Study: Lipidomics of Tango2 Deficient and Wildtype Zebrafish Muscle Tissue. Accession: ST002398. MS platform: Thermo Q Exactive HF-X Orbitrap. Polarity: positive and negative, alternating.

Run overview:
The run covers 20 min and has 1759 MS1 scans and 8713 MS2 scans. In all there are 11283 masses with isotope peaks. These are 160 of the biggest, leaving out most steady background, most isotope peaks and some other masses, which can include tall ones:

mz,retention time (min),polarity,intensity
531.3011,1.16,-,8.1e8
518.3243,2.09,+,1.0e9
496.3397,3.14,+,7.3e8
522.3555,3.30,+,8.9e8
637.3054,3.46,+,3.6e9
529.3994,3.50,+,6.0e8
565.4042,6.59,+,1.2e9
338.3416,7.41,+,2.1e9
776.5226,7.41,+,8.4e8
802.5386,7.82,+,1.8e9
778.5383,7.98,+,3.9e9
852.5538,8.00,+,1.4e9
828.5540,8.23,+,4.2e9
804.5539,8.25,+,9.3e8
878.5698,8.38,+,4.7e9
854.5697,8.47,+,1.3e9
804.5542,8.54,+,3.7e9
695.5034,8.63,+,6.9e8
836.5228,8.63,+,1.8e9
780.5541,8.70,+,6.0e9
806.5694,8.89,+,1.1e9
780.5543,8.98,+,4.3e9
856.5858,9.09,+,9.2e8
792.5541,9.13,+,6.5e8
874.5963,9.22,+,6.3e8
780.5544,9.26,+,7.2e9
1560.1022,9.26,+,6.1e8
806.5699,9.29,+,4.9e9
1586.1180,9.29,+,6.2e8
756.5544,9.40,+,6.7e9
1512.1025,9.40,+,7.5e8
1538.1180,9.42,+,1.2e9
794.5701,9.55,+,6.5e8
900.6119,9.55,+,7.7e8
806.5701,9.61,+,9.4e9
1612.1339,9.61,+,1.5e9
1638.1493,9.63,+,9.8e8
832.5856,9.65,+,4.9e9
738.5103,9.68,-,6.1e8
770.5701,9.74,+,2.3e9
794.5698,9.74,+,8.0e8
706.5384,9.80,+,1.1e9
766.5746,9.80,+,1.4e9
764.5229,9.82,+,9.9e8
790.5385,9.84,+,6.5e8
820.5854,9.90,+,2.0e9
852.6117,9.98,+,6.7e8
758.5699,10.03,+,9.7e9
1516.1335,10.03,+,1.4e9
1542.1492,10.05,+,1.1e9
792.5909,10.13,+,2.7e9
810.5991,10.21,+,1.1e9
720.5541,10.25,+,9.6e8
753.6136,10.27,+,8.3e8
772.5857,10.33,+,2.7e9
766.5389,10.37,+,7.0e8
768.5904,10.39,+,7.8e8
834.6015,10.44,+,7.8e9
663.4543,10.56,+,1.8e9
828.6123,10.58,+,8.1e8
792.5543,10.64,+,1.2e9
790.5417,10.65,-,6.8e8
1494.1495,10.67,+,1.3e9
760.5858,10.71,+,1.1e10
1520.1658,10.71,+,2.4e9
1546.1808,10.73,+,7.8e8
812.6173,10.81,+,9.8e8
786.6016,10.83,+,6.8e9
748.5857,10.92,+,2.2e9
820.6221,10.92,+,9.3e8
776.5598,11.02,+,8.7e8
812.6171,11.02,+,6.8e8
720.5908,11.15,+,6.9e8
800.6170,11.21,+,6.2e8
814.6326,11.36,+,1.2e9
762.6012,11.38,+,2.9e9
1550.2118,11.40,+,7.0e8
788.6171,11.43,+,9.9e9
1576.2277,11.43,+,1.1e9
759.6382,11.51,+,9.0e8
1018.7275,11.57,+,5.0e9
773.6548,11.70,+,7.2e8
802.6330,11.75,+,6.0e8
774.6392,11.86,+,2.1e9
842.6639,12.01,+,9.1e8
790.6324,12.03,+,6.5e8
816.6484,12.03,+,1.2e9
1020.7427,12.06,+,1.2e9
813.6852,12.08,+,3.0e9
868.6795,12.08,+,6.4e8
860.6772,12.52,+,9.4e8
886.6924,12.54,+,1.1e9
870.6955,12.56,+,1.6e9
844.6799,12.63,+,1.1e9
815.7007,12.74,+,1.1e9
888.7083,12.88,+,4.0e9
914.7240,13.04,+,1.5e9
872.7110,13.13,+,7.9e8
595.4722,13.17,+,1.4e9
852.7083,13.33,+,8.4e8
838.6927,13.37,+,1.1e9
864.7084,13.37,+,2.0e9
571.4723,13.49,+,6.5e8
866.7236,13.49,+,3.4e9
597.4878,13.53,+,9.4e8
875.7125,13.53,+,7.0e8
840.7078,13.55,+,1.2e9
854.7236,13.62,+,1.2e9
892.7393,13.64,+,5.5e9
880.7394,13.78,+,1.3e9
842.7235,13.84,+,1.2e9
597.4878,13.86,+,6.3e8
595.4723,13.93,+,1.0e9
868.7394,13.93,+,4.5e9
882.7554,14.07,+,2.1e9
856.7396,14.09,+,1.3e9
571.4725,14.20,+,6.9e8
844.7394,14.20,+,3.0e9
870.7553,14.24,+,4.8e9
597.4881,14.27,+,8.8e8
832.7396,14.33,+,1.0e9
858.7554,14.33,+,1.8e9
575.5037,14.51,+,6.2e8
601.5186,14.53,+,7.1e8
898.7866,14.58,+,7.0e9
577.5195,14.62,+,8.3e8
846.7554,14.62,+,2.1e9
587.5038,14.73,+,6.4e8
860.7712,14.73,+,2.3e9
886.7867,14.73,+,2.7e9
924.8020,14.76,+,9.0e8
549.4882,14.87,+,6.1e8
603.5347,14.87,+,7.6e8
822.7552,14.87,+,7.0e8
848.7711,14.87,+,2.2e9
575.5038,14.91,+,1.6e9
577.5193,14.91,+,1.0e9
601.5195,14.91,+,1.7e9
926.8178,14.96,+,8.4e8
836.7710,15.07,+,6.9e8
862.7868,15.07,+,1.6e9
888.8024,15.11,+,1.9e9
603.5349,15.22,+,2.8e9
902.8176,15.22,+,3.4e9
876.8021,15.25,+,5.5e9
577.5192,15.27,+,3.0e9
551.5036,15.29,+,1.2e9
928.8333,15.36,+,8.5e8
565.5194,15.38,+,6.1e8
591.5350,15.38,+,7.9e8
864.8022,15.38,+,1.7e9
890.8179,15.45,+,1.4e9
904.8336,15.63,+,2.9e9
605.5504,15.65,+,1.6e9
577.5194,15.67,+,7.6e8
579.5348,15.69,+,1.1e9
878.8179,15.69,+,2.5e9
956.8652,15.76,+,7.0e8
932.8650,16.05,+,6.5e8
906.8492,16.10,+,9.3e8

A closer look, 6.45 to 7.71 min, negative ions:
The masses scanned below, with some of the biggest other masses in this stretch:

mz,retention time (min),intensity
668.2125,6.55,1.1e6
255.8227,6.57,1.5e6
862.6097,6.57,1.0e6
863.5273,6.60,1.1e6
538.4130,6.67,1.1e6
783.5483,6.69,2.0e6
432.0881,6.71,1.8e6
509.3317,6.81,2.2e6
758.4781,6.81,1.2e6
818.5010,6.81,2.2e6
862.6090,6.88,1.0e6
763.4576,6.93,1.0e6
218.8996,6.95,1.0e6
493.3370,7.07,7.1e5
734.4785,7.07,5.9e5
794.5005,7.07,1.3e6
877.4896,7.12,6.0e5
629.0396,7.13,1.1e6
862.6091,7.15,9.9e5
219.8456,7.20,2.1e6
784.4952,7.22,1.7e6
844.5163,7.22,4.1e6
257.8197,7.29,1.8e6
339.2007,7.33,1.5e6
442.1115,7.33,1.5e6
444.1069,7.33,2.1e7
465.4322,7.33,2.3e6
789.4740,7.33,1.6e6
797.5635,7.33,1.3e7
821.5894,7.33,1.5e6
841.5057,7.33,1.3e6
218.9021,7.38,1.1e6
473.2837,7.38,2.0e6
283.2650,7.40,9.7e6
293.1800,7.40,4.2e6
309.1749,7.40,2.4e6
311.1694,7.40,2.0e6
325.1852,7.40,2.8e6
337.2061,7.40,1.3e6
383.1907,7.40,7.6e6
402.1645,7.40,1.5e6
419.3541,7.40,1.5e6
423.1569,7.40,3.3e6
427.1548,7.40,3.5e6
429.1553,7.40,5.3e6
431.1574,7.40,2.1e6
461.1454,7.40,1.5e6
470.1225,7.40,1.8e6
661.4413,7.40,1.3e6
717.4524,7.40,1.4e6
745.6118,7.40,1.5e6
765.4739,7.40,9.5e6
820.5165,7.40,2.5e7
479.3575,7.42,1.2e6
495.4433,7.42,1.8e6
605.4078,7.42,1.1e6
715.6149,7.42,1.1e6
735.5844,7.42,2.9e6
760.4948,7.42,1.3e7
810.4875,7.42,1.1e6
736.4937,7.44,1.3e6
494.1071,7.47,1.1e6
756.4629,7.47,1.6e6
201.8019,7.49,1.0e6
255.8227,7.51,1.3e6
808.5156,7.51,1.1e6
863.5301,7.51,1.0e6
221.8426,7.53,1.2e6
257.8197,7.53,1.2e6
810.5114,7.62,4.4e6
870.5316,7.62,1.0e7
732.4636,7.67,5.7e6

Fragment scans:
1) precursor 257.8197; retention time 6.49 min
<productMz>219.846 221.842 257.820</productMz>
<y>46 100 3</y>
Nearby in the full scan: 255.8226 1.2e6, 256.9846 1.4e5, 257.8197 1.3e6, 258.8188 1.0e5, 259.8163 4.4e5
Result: Reads as inorganic or metal-containing ion. (p = 0.80)

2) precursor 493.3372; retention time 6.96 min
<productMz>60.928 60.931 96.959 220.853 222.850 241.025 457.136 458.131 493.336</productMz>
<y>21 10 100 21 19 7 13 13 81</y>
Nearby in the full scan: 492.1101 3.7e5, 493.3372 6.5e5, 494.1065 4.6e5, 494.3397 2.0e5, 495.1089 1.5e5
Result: Best ion formula, uncertain: C29H49O4S-.

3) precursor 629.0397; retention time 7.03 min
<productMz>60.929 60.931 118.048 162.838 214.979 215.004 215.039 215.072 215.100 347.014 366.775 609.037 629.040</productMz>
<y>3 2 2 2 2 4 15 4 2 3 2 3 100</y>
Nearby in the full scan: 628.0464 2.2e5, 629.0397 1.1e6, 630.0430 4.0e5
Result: Reads as inorganic or metal-containing ion. A better scan would help confirm this. (p = 0.78)

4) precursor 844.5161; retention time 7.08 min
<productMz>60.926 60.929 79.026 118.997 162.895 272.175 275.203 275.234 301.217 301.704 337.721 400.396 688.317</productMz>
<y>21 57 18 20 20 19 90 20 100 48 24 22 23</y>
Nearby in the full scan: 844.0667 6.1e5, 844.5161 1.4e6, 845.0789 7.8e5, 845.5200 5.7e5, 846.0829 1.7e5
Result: Best ion formula, uncertain: C47H75NO10P-. A better scan would help confirm this. The spectrum may be mixed.

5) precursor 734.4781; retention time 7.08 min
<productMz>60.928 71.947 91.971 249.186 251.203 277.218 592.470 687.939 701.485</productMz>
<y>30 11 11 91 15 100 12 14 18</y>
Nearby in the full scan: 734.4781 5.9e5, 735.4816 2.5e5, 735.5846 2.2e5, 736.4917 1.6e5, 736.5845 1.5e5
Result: Best ion formula, uncertain: C41H69NO8P-. A better scan would help confirm this.

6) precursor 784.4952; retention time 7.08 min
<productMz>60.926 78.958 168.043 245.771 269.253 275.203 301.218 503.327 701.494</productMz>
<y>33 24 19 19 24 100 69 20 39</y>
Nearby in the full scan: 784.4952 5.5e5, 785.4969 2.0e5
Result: C45H71NO8P-; most likely C45H72NO8P as [M-H]-. No structure assigned. (p = 0.88). Class: Glycerophospholipids. A better scan would help confirm this.
Candidates for C45H72NO8P [M-H]-, with the chance of each: CCC=CCC=CCC=CCC=CCC=CCCCC(=O)OCC(COP(=O)(O)OCCN(C)C)OC(=O)CCCCC=CCC=CCC=CCC=CCC (15%); CCC=CCC=CCC=CCC=CCC=CCCCC(=O)OC(COC(=O)CCCCC=CCC=CCC=CCC=CCC)COP(=O)(O)OCCN(C)C (12%); other (73%)
Annotated peaks: 701.494 = C42H70O6P- (loss of C3HNO2); 301.218 = C20H29O2-; 275.203 = C18H27O2-; 168.043 = C4H11NO4P-

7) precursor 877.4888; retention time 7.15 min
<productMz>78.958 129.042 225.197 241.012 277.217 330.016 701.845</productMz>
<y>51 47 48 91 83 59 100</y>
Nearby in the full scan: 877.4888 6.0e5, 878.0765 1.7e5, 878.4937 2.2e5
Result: Best ion formula, uncertain: C47H74O13P-. A better scan would help confirm this.

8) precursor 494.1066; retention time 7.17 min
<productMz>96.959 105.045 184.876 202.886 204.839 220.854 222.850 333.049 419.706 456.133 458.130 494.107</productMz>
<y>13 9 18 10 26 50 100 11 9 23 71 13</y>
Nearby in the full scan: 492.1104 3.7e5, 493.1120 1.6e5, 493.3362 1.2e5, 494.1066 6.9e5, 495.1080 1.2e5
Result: Reads as inorganic or metal-containing ion. (p = 0.80)

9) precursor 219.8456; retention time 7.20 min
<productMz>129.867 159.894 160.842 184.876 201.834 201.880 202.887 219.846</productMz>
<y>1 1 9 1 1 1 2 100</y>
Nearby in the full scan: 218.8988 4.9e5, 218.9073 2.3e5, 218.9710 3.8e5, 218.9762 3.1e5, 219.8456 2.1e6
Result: Reads as inorganic or metal-containing ion. (p = 0.80)

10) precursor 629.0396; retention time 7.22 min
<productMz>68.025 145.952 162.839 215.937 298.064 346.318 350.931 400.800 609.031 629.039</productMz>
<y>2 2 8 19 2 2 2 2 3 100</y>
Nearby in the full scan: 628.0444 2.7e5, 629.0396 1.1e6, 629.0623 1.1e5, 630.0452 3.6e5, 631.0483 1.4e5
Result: Reads as inorganic or metal-containing ion. (p = 0.65)

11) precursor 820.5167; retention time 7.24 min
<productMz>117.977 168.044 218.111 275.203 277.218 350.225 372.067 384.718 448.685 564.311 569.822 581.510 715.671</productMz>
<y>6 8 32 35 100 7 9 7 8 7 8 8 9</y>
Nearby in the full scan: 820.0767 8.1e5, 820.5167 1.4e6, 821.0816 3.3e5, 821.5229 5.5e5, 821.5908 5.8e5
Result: C45H75NO10P-; most likely C44H74NO8P as [M+HCOO]-. No structure assigned. (p = 0.77).
Annotated peaks: 564.311 = C30H47NO7P-; 277.218 = C18H29O2-; 275.203 = C18H27O2-; 168.044 = C4H11NO4P-

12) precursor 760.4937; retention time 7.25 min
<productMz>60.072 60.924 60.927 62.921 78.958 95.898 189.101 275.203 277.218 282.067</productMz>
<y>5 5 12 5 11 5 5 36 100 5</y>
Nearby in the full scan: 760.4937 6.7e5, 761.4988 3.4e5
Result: C43H71NO8P-; most likely C43H72NO8P as [M-H]-. No structure assigned. (p = 0.93). Class: Glycerophospholipids.
Annotated peaks: 277.218 = C18H29O2-; 275.203 = C18H27O2-; 78.958 = O3P-

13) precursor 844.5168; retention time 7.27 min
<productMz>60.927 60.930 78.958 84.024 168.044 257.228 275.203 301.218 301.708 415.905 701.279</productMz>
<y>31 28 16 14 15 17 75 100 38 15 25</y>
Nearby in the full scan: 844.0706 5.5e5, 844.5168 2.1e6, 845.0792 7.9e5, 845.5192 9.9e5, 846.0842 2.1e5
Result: Likely the lipid PC 38:9 (C46H74NO8P, [M+HCOO]-). A better scan would help confirm this. (p = 0.74).
Annotated peaks: 301.218 = C20H29O2-; 275.203 = C18H27O2-; 257.228 = C19H29-; 168.044 = C4H11NO4P-

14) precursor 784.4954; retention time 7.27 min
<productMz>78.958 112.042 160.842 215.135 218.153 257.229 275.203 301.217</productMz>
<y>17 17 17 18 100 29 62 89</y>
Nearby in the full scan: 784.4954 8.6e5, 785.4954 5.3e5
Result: C45H71NO8P-; most likely C45H72NO8P as [M-H]-. No structure assigned. (p = 0.81). Class: Glycerophospholipids. A better scan would help confirm this.
Candidates for C45H72NO8P [M-H]-, with the chance of each: CCC=CCC=CCC=CCC=CCC=CCCCC(=O)OCC(COP(=O)(O)OCCN(C)C)OC(=O)CCCCC=CCC=CCC=CCC=CCC (15%); CCC=CCC=CCC=CCC=CCC=CCCCC(=O)OC(COC(=O)CCCCC=CCC=CCC=CCC=CCC)COP(=O)(O)OCCN(C)C (12%); other (73%)
Annotated peaks: 301.217 = C20H29O2-; 275.203 = C18H27O2-; 257.229 = C19H29-; 78.958 = O3P-

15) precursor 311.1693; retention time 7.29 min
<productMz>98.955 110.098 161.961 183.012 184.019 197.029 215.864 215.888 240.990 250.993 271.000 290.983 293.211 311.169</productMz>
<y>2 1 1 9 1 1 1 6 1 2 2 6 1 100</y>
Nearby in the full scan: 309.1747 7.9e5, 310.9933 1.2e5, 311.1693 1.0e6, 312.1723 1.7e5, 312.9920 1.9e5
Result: C17H27O3S-; most likely C17H28O3S as [M-H]-. No structure assigned.

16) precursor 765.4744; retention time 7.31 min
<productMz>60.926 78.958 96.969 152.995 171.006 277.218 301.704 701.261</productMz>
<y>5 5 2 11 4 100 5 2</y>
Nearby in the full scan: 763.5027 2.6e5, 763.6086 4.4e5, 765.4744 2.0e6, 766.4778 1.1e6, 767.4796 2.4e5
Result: phosphatidylglycerol (or its isomer BMP); PG 18:3_18:3; C42H71O10P; [M-H]-.
Annotated peaks: 277.218 = C18H29O2-

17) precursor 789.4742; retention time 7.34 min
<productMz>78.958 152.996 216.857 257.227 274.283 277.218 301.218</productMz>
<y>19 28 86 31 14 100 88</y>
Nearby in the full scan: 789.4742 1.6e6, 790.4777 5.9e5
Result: Lipid: PG 18:3_20:5 (C44H71O10P, [M-H]-). Double-bond positions are not determined.
Annotated peaks: 301.218 = C20H29O2-; 277.218 = C18H29O2-; 152.996 = C3H6O5P-

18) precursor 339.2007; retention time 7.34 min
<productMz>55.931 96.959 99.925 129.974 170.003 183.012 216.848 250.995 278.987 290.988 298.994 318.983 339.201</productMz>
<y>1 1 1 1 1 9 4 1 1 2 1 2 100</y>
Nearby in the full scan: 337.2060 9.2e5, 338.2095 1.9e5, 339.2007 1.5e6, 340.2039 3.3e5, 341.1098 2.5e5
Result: C19H31O3S-; most likely C19H32O3S as [M-H]-. No structure assigned.

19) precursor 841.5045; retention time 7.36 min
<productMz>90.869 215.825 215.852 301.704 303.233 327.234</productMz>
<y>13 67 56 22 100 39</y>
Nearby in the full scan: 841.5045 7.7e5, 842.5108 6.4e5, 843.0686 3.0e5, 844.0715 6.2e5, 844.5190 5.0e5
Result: C48H74O10P-; most likely C48H75O10P as [M-H]-. No structure assigned. Much of the strong signal is not assigned to this ion.

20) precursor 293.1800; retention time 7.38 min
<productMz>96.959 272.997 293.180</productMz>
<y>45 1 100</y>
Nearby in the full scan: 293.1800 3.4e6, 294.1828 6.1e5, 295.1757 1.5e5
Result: C14H29O4S-; most likely C14H30O4S as [M-H]-. No structure assigned.

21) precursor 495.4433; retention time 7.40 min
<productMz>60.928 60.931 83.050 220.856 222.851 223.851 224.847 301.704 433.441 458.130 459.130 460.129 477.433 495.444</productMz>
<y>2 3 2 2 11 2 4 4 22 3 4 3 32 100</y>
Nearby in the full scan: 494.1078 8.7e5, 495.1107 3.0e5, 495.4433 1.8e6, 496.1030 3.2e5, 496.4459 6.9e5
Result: C31H59O4-; most likely C31H60O4 as [M-H]-. No structure assigned. (p = 0.90). Class: Fatty Acyls.
Candidates for C31H60O4 [M-H]-, with the chance of each: hentriacontanedioic acid, O=C(O)CCCCCCCCCCCCCCCCCCCCCCCCCCCCCC(=O)O (9%); 4-(5,9-diethyl-7-methyltridecan-7-yl)tridecanedioic acid, CCCCC(CC)CC(C)(CC(CC)CCCC)C(CCCCCCCCC(=O)O)CCC(=O)O (4%); 4-(5,9-diethyltridecan-7-yl)tetradecanedioic acid, CCCCC(CC)CC(CC(CC)CCCC)C(CCCCCCCCCC(=O)O)CCC(=O)O (4%); other (83%)
Annotated peaks: 495.444 = C31H59O4- precursor; 477.433 = C31H57O3- (loss of H2O); 433.441 = C30H57O- (loss of CH2O3); 83.050 = C5H7O-

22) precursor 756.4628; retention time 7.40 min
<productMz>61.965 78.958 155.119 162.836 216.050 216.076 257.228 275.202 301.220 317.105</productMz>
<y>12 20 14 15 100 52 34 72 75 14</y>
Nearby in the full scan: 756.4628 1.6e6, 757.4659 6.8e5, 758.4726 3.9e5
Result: Best ion formula, uncertain: C43H67NO8P-.

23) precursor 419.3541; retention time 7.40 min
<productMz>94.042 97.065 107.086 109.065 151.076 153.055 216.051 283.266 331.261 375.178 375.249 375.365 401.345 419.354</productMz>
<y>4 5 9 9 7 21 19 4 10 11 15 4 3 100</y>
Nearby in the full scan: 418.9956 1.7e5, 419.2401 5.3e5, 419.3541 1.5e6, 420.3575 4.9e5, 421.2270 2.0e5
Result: Mass differences fit H2O to 401.345, CO2 to 375.365. By mass alone: 94.042 C4H4N3-. No formula scored well. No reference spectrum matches.

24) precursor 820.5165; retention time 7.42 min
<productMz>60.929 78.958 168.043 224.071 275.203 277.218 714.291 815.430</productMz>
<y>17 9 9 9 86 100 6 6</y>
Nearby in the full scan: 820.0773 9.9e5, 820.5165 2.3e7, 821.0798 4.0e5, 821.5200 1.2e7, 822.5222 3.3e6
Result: C45H75NO10P-; most likely C44H74NO8P as [M+HCOO]-. No structure assigned. (p = 0.83). Class: Glycerophospholipids.
Annotated peaks: 277.218 = C18H29O2-; 275.203 = C18H27O2-; 224.071 = C7H15NO5P-

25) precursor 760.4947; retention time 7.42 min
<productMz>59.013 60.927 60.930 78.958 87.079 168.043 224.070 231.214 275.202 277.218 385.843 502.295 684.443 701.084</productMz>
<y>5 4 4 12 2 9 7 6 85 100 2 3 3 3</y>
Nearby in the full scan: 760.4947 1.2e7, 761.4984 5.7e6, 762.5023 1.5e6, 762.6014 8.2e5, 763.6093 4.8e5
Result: C43H71NO8P-; most likely C43H72NO8P as [M-H]-. No structure assigned. (p = 0.96). Class: Glycerophospholipids.
Annotated peaks: 277.218 = C18H29O2-; 275.202 = C18H27O2-; 224.070 = C7H15NO5P-

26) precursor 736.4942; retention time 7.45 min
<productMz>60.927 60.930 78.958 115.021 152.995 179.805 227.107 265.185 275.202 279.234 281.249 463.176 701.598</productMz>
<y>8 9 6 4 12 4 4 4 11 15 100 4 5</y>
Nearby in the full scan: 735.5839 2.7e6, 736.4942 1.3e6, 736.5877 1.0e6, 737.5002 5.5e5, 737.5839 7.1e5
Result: Likely the lipid PE 36:5 (C41H72NO8P, [M-H]-). (p = 0.71).
Annotated peaks: 281.249 = C18H33O2-; 279.234 = C18H31O2-; 275.202 = C18H27O2-; 227.107 = C8H20O5P-

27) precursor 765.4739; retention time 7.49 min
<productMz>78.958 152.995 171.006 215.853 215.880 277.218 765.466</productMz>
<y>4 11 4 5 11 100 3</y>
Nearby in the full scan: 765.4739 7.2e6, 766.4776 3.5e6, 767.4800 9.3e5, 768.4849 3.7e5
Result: The fragments point to phosphatidylglycerol (or its isomer BMP): PG 18:3_18:3, C42H71O10P, [M-H]-.
Annotated peaks: 765.466 = C42H70O10P- precursor; 277.218 = C18H29O2-

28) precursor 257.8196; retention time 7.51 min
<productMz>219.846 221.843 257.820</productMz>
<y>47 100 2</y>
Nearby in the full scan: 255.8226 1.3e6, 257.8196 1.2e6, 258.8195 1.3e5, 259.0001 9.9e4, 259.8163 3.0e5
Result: Reads as inorganic or metal-containing ion. (p = 0.80)

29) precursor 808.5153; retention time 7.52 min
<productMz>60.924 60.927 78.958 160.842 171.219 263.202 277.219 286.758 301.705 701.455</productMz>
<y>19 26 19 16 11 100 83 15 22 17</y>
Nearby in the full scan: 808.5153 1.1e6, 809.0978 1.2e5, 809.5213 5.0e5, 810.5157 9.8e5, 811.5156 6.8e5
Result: Best ion formula, uncertain: C44H75NO10P-. A better scan would help confirm this. (p = 0.73).
Annotated peaks: 701.455 = C41H66O7P-; 277.219 = C18H29O2-; 263.202 = C17H27O2-

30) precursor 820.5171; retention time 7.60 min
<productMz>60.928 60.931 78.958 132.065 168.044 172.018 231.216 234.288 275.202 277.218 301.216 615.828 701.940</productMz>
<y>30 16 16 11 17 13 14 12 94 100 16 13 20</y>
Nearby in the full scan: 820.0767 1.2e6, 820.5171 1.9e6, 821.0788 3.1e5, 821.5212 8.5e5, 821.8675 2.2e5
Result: C45H75NO10P-; most likely C44H74NO8P as [M+HCOO]-. No structure assigned. (p = 0.80).
Annotated peaks: 277.218 = C18H29O2-; 275.202 = C18H27O2-; 172.018 = C6H7NO3P-; 168.044 = C4H11NO4P-

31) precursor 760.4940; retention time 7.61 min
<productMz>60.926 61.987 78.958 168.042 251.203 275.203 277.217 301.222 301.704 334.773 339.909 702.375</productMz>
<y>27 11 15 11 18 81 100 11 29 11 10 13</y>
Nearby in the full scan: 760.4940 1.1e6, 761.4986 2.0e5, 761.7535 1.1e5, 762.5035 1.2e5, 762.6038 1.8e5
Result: Best ion formula, uncertain: C43H71NO8P-. This ion alone may not settle the call. (p = 0.81).
Annotated peaks: 277.217 = C18H29O2-; 275.203 = C18H27O2-; 251.203 = C16H27O2-

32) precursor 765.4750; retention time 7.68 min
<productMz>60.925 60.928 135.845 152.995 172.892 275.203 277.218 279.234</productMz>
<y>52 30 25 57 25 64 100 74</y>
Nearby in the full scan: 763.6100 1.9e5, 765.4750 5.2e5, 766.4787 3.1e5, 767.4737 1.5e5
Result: Lipid: PG 36:6 (C42H71O10P, [M-H]-). Only the total of carbons and double bonds is known.
Annotated peaks: 279.234 = C18H31O2-; 277.218 = C18H29O2-; 275.203 = C18H27O2-

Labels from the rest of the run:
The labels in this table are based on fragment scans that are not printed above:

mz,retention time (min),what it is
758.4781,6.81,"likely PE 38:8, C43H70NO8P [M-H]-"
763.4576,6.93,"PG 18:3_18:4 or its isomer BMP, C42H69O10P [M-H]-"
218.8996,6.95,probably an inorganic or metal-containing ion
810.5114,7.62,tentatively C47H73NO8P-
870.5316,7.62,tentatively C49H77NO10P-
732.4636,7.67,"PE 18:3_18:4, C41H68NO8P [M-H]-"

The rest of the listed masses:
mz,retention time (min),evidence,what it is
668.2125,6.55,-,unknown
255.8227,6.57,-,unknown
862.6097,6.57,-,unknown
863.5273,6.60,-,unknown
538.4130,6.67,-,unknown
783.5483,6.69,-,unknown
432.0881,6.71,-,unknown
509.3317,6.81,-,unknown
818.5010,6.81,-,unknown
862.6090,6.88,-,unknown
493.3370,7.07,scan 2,tentatively C29H49O4S-
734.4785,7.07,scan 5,tentatively C41H69NO8P-
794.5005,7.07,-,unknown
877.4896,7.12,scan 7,tentatively C47H74O13P-
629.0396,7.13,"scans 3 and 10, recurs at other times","probably an inorganic or metal-containing ion (perhaps background, or a peak's tail)"
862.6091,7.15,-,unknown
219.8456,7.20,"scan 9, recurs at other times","probably an inorganic or metal-containing ion (perhaps background, or a peak's tail)"
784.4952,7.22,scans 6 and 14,probably C45H72NO8P [M-H]-
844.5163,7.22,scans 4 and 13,"likely PC 38:9, C46H74NO8P [M+HCOO]-"
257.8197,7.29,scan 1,probably an inorganic or metal-containing ion
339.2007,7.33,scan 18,probably C19H32O3S [M-H]-
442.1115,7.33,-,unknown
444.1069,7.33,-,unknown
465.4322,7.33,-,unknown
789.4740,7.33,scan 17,"PG 18:3_20:5 or its isomer BMP, C44H71O10P [M-H]-"
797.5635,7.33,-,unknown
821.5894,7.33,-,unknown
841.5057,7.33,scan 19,probably C48H75O10P [M-H]- (the spectrum may be mixed)
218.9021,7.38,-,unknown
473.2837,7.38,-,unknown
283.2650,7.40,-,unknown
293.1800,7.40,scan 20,probably C14H30O4S [M-H]-
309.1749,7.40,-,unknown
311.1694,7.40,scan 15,probably C17H28O3S [M-H]-
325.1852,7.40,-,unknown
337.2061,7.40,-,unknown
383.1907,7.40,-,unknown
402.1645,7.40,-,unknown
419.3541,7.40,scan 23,unknown
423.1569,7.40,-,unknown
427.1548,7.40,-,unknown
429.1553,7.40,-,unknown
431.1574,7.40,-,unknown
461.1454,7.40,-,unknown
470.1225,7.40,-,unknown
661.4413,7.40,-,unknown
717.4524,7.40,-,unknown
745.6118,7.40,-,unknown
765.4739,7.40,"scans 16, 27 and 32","PG 18:3_18:3 or its isomer BMP, C42H71O10P [M-H]-"
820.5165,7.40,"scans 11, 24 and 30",probably C44H74NO8P [M+HCOO]-
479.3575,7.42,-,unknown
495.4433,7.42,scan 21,probably C31H60O4 [M-H]-
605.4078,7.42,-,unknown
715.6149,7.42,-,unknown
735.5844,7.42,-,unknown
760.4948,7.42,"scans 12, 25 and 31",probably C43H72NO8P [M-H]-
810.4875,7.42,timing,probably [M+Cl]- of the molecule that gives 820.5165 (C44H74NO8P)
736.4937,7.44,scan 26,"likely PE 36:5, C41H72NO8P [M-H]-"
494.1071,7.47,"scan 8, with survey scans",probably an isotope peak of 492.1101
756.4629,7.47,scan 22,tentatively C43H67NO8P-
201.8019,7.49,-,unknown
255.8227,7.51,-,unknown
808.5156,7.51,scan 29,tentatively C44H75NO10P-
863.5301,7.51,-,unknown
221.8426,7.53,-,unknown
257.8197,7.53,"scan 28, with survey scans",probably an isotope peak of 255.8227

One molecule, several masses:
- At 7.40 min, 2 masses probably come from one molecule, C44H74NO8P: 820.5165 [M+HCOO]- and 810.4875 [M+Cl]-.